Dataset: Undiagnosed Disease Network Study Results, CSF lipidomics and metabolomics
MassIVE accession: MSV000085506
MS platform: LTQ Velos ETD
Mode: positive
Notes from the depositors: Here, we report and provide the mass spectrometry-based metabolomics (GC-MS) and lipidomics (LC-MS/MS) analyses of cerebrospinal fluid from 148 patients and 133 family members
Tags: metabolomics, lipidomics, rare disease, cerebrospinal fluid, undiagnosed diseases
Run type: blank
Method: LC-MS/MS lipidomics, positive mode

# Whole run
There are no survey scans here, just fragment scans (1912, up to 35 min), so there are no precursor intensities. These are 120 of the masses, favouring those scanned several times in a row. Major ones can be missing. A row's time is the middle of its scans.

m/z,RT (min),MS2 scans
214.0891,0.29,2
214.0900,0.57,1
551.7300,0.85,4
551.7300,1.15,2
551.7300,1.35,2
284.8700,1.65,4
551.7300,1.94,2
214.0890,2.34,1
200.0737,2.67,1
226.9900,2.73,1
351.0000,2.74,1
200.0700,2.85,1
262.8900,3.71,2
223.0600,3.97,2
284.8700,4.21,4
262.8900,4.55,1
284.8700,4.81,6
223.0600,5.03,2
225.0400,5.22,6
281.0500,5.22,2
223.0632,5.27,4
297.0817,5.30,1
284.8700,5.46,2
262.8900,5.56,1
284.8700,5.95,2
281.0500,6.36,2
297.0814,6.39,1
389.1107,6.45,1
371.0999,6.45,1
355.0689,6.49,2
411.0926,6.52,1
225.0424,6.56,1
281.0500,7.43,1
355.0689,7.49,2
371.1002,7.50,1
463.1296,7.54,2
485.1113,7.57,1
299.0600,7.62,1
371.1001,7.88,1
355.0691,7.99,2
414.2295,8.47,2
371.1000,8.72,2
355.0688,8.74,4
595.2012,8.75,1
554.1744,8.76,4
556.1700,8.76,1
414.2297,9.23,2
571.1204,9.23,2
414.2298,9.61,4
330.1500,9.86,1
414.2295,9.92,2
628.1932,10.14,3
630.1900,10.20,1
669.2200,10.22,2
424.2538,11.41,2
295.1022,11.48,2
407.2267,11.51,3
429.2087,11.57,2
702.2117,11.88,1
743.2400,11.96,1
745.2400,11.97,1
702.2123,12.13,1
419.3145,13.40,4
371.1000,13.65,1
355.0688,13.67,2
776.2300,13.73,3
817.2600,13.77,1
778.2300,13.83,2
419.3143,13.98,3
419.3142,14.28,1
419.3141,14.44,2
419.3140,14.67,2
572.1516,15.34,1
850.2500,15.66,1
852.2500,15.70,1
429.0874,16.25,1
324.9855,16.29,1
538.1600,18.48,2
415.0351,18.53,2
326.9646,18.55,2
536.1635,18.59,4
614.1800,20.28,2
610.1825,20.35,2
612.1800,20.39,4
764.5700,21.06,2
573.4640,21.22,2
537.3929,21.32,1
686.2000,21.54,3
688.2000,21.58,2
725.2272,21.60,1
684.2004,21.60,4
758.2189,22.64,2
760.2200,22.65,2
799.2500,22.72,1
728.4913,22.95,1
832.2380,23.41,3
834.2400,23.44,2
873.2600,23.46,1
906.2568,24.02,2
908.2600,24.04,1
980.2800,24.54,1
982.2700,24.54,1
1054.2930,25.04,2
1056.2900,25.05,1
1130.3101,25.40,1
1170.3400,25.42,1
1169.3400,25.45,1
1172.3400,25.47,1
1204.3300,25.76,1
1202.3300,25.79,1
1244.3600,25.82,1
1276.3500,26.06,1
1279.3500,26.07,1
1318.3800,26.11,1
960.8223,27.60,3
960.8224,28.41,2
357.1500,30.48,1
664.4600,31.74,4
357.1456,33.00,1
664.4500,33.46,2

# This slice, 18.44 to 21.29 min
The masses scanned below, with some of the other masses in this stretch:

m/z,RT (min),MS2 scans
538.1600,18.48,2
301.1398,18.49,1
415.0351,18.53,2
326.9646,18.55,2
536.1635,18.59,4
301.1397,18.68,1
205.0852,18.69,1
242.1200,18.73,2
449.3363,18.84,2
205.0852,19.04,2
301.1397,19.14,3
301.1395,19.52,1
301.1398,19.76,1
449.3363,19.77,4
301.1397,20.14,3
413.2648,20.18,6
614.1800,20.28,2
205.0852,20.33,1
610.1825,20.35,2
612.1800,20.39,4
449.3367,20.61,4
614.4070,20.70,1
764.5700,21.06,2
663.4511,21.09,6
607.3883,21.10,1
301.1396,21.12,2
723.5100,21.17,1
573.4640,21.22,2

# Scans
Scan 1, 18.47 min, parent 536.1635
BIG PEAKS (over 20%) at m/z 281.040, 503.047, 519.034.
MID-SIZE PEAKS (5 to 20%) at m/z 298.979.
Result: Reads as siloxane background ion. A better scan would help confirm this.

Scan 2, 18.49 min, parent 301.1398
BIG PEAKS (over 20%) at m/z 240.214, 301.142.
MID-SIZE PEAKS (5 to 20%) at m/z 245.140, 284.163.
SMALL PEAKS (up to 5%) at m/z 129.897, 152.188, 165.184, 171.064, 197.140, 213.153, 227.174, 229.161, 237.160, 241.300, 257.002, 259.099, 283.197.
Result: Tentative composition C16H22NaO4+. This ion alone may not settle the call.

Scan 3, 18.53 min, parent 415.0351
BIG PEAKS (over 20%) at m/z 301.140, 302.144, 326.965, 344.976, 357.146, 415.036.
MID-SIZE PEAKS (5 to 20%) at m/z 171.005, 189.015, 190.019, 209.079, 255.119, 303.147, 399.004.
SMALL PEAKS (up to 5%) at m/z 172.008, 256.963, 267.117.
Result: Reads as inorganic or metal-containing ion. A better scan would help confirm this.

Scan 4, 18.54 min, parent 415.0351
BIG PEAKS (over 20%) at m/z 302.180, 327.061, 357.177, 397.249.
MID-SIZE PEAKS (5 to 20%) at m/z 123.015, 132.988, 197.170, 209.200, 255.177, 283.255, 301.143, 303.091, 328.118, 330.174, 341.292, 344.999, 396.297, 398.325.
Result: Reads as inorganic or metal-containing ion. A better scan would help confirm this.

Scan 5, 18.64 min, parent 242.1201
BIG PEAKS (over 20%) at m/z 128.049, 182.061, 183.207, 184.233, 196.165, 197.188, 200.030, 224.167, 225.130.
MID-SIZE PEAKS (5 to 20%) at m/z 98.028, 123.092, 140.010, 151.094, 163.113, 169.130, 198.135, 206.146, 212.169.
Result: Fragments with one fitting formula: 163.113 C11H15O+.

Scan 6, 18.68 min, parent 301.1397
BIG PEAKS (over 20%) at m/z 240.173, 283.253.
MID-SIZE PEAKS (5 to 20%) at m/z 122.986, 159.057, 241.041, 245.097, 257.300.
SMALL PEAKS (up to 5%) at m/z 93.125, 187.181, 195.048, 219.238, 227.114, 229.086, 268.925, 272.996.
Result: Ion formula C16H22NaO4+; adduct and structure open. This ion alone may not settle the call.

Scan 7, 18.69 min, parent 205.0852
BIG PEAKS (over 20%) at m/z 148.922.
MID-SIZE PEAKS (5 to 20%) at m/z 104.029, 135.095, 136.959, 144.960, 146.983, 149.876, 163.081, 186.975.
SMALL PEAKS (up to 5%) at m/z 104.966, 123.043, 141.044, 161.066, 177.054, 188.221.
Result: Tentative composition C12H13O3+. A better scan would help confirm this. Some main peaks are unassigned, so the spectrum may be mixed.

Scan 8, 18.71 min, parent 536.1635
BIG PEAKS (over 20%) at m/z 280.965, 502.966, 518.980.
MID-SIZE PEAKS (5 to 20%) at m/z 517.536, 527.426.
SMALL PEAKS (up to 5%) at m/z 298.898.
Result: Reads as siloxane background ion. A better scan would help confirm this.

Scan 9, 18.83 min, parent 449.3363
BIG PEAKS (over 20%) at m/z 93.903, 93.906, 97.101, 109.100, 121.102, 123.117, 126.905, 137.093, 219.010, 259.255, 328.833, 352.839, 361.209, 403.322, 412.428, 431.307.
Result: Fragments with one fitting formula: 123.117 C9H15+, 121.102 C9H13+, 97.101 C7H13+.

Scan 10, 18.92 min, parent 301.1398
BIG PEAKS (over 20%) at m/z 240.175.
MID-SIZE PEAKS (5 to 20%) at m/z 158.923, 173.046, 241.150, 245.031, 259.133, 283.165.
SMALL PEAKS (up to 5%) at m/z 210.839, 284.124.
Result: Ion formula C16H22NaO4+; adduct and structure open. This ion alone may not settle the call.

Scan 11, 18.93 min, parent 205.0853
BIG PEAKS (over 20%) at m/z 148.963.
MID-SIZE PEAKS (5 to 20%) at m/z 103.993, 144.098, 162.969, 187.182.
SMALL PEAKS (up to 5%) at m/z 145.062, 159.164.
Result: Tentative composition C12H13O3+. A better scan would help confirm this. Some main peaks are unassigned, so the spectrum may be mixed.

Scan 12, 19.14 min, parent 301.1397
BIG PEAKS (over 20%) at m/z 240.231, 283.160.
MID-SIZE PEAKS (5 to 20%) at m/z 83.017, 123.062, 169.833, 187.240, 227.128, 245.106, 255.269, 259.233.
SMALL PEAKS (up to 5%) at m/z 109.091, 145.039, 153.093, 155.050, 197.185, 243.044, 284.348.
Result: Ion formula C16H22NaO4+; adduct and structure open. This ion alone may not settle the call.

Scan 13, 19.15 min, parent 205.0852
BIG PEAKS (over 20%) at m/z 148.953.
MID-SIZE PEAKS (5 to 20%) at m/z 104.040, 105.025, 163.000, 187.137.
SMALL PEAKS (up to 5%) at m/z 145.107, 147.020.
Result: Tentative composition C12H13O3+. A better scan would help confirm this. Some main peaks are unassigned, so the spectrum may be mixed.

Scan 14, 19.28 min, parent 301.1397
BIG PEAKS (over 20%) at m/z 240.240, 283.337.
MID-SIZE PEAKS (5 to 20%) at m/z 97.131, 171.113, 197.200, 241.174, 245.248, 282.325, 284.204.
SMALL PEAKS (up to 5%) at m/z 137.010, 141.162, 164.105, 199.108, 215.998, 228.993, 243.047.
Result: Ion formula C16H22NaO4+; adduct and structure open. This ion alone may not settle the call.

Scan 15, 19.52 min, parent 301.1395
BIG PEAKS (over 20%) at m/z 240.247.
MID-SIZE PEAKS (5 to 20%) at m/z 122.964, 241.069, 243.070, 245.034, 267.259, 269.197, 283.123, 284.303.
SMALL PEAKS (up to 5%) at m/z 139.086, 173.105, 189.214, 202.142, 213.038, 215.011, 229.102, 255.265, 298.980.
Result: Ion formula C16H22NaO4+; adduct and structure open. This ion alone may not settle the call.

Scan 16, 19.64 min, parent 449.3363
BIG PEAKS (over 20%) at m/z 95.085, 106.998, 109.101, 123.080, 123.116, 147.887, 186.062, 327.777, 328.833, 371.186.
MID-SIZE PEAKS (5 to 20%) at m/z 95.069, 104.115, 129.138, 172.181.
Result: Fragments with one fitting formula: 172.181 C9H22N3+, 129.138 C7H17N2+, 95.085 C7H11+.

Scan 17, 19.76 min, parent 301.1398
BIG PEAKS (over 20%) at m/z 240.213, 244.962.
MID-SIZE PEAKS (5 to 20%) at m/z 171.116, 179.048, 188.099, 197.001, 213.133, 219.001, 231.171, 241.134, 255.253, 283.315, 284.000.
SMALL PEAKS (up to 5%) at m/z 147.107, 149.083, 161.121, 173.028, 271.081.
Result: Tentative composition C16H22NaO4+. This ion alone may not settle the call.

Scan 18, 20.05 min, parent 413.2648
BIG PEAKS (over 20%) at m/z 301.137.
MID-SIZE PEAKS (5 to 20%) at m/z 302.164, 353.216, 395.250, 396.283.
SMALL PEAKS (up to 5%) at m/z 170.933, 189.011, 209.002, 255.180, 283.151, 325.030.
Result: Ion C24H38NaO4+, likely [M+Na]+ of C24H38O4; structure open.

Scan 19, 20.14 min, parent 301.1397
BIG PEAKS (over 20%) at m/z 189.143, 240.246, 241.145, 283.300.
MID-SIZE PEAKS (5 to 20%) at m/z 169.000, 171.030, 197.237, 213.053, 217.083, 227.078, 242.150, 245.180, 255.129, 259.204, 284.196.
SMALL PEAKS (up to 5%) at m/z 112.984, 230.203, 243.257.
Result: Ion formula C16H22NaO4+; adduct and structure open. This ion alone may not settle the call.

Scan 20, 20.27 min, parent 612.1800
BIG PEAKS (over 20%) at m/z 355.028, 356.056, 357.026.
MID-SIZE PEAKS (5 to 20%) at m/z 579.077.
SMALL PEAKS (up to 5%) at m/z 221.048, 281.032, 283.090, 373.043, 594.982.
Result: Reads as siloxane background ion. A better scan would help confirm this.

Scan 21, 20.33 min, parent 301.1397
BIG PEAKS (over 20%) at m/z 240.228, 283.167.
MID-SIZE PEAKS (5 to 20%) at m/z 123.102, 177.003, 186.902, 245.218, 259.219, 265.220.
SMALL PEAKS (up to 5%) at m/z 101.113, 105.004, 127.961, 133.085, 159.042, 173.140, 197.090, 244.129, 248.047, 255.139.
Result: Ion formula C16H22NaO4+; adduct and structure open. This ion alone may not settle the call.

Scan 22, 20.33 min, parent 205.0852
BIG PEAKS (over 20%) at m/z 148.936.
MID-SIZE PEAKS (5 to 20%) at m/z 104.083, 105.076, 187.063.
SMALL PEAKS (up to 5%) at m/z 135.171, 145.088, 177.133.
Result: Tentative composition C12H13O3+. A better scan would help confirm this. Some main peaks are unassigned, so the spectrum may be mixed.

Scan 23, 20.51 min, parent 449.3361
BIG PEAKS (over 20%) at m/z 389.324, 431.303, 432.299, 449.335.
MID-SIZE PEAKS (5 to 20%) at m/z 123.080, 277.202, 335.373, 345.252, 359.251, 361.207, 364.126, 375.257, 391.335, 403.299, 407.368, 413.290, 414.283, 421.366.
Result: Tentative formulas, best first: C26H45N2O4+, score 0.09.

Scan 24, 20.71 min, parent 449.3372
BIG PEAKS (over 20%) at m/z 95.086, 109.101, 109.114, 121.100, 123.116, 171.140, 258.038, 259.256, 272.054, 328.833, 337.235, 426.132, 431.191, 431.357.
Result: Tentative composition C26H45N2O4+.

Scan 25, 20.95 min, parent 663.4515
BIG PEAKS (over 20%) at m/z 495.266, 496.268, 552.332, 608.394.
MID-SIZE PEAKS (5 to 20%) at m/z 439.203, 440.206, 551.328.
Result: [M+H]+ of C42H63O4P, probably Tris(2,4-di-tert-butylphenyl)phosphate, CC(C)(C)c1ccc(OP(=O)(Oc2ccc(C(C)(C)C)cc2C(C)(C)C)Oc2ccc(C(C)(C)C)cc2C(C)(C)C)c(C(C)(C)C)c1.

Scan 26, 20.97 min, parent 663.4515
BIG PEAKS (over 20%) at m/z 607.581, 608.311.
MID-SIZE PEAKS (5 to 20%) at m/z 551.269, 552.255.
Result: Ion formula C42H64O4P+; adduct and structure open. A better scan would help confirm this. Some main peaks are unassigned, so the spectrum may be mixed.

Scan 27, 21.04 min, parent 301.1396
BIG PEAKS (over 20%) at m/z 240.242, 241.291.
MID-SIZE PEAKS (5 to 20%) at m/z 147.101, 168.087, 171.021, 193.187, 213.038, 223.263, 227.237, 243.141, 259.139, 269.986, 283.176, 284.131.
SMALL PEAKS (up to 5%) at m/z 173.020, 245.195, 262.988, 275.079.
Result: Tentative composition C16H22NaO4+. This ion alone may not settle the call.

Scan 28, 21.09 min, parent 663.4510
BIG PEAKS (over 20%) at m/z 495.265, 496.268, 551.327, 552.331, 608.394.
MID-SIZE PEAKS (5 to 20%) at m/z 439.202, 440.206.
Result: [M+H]+ of C42H63O4P, probably Tris(2,4-di-tert-butylphenyl)phosphate, CC(C)(C)c1ccc(OP(=O)(Oc2ccc(C(C)(C)C)cc2C(C)(C)C)Oc2ccc(C(C)(C)C)cc2C(C)(C)C)c(C(C)(C)C)c1.

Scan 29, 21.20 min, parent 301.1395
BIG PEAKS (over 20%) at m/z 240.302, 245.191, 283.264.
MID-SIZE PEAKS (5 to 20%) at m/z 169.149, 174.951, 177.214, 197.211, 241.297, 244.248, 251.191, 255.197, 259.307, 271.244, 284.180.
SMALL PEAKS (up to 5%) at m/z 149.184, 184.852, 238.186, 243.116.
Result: Tentative composition C16H22NaO4+. This ion alone may not settle the call.

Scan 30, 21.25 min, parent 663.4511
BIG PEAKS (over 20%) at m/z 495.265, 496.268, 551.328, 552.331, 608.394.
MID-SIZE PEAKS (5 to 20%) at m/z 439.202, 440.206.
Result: [M+H]+ of C42H63O4P, probably Tris(2,4-di-tert-butylphenyl)phosphate, CC(C)(C)c1ccc(OP(=O)(Oc2ccc(C(C)(C)C)cc2C(C)(C)C)Oc2ccc(C(C)(C)C)cc2C(C)(C)C)c(C(C)(C)C)c1.

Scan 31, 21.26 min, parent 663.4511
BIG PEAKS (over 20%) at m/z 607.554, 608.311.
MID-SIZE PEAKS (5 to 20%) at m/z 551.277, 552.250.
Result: Ion formula C42H64O4P+; adduct and structure open. A better scan would help confirm this. Some main peaks are unassigned, so the spectrum may be mixed.

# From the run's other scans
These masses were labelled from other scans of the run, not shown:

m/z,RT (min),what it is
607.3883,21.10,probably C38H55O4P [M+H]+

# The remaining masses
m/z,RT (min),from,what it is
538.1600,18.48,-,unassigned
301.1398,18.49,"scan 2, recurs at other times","tentatively C16H22NaO4+ (perhaps background, or a peak's tail)"
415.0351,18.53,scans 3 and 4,probably an inorganic or metal-containing ion
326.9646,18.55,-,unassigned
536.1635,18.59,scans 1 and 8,probably a siloxane background ion
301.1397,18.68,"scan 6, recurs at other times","probably C16H22NaO4+ (perhaps background, or a peak's tail)"
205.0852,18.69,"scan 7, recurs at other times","tentatively C12H13O3+ (the spectrum may be mixed) (perhaps background, or a peak's tail)"
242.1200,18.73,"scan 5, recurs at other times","unassigned (perhaps background, or a peak's tail)"
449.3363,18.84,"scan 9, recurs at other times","unassigned (perhaps background, or a peak's tail)"
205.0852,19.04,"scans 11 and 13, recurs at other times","tentatively C12H13O3+ (the spectrum may be mixed) (perhaps background, or a peak's tail)"
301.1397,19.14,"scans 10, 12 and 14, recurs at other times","probably C16H22NaO4+ (perhaps background, or a peak's tail)"
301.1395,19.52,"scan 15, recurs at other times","probably C16H22NaO4+ (perhaps background, or a peak's tail)"
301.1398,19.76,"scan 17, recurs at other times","tentatively C16H22NaO4+ (perhaps background, or a peak's tail)"
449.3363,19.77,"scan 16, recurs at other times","unassigned (perhaps background, or a peak's tail)"
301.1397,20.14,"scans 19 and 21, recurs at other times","probably C16H22NaO4+ (perhaps background, or a peak's tail)"
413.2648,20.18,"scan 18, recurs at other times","probably C24H38O4 [M+Na]+ (perhaps background, or a peak's tail)"
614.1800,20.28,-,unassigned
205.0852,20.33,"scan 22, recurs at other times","tentatively C12H13O3+ (the spectrum may be mixed) (perhaps background, or a peak's tail)"
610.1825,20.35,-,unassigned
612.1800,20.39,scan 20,probably a siloxane background ion
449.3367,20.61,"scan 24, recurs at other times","tentatively C26H45N2O4+ (perhaps background, or a peak's tail)"
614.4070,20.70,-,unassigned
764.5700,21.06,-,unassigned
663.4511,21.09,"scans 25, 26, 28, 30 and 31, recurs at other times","likely Tris(2,4-di-tert-butylphenyl)phosphate, C42H63O4P [M+H]+, usually a lab contaminant (perhaps background, or a peak's tail)"
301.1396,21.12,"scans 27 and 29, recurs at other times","tentatively C16H22NaO4+ (perhaps background, or a peak's tail)"
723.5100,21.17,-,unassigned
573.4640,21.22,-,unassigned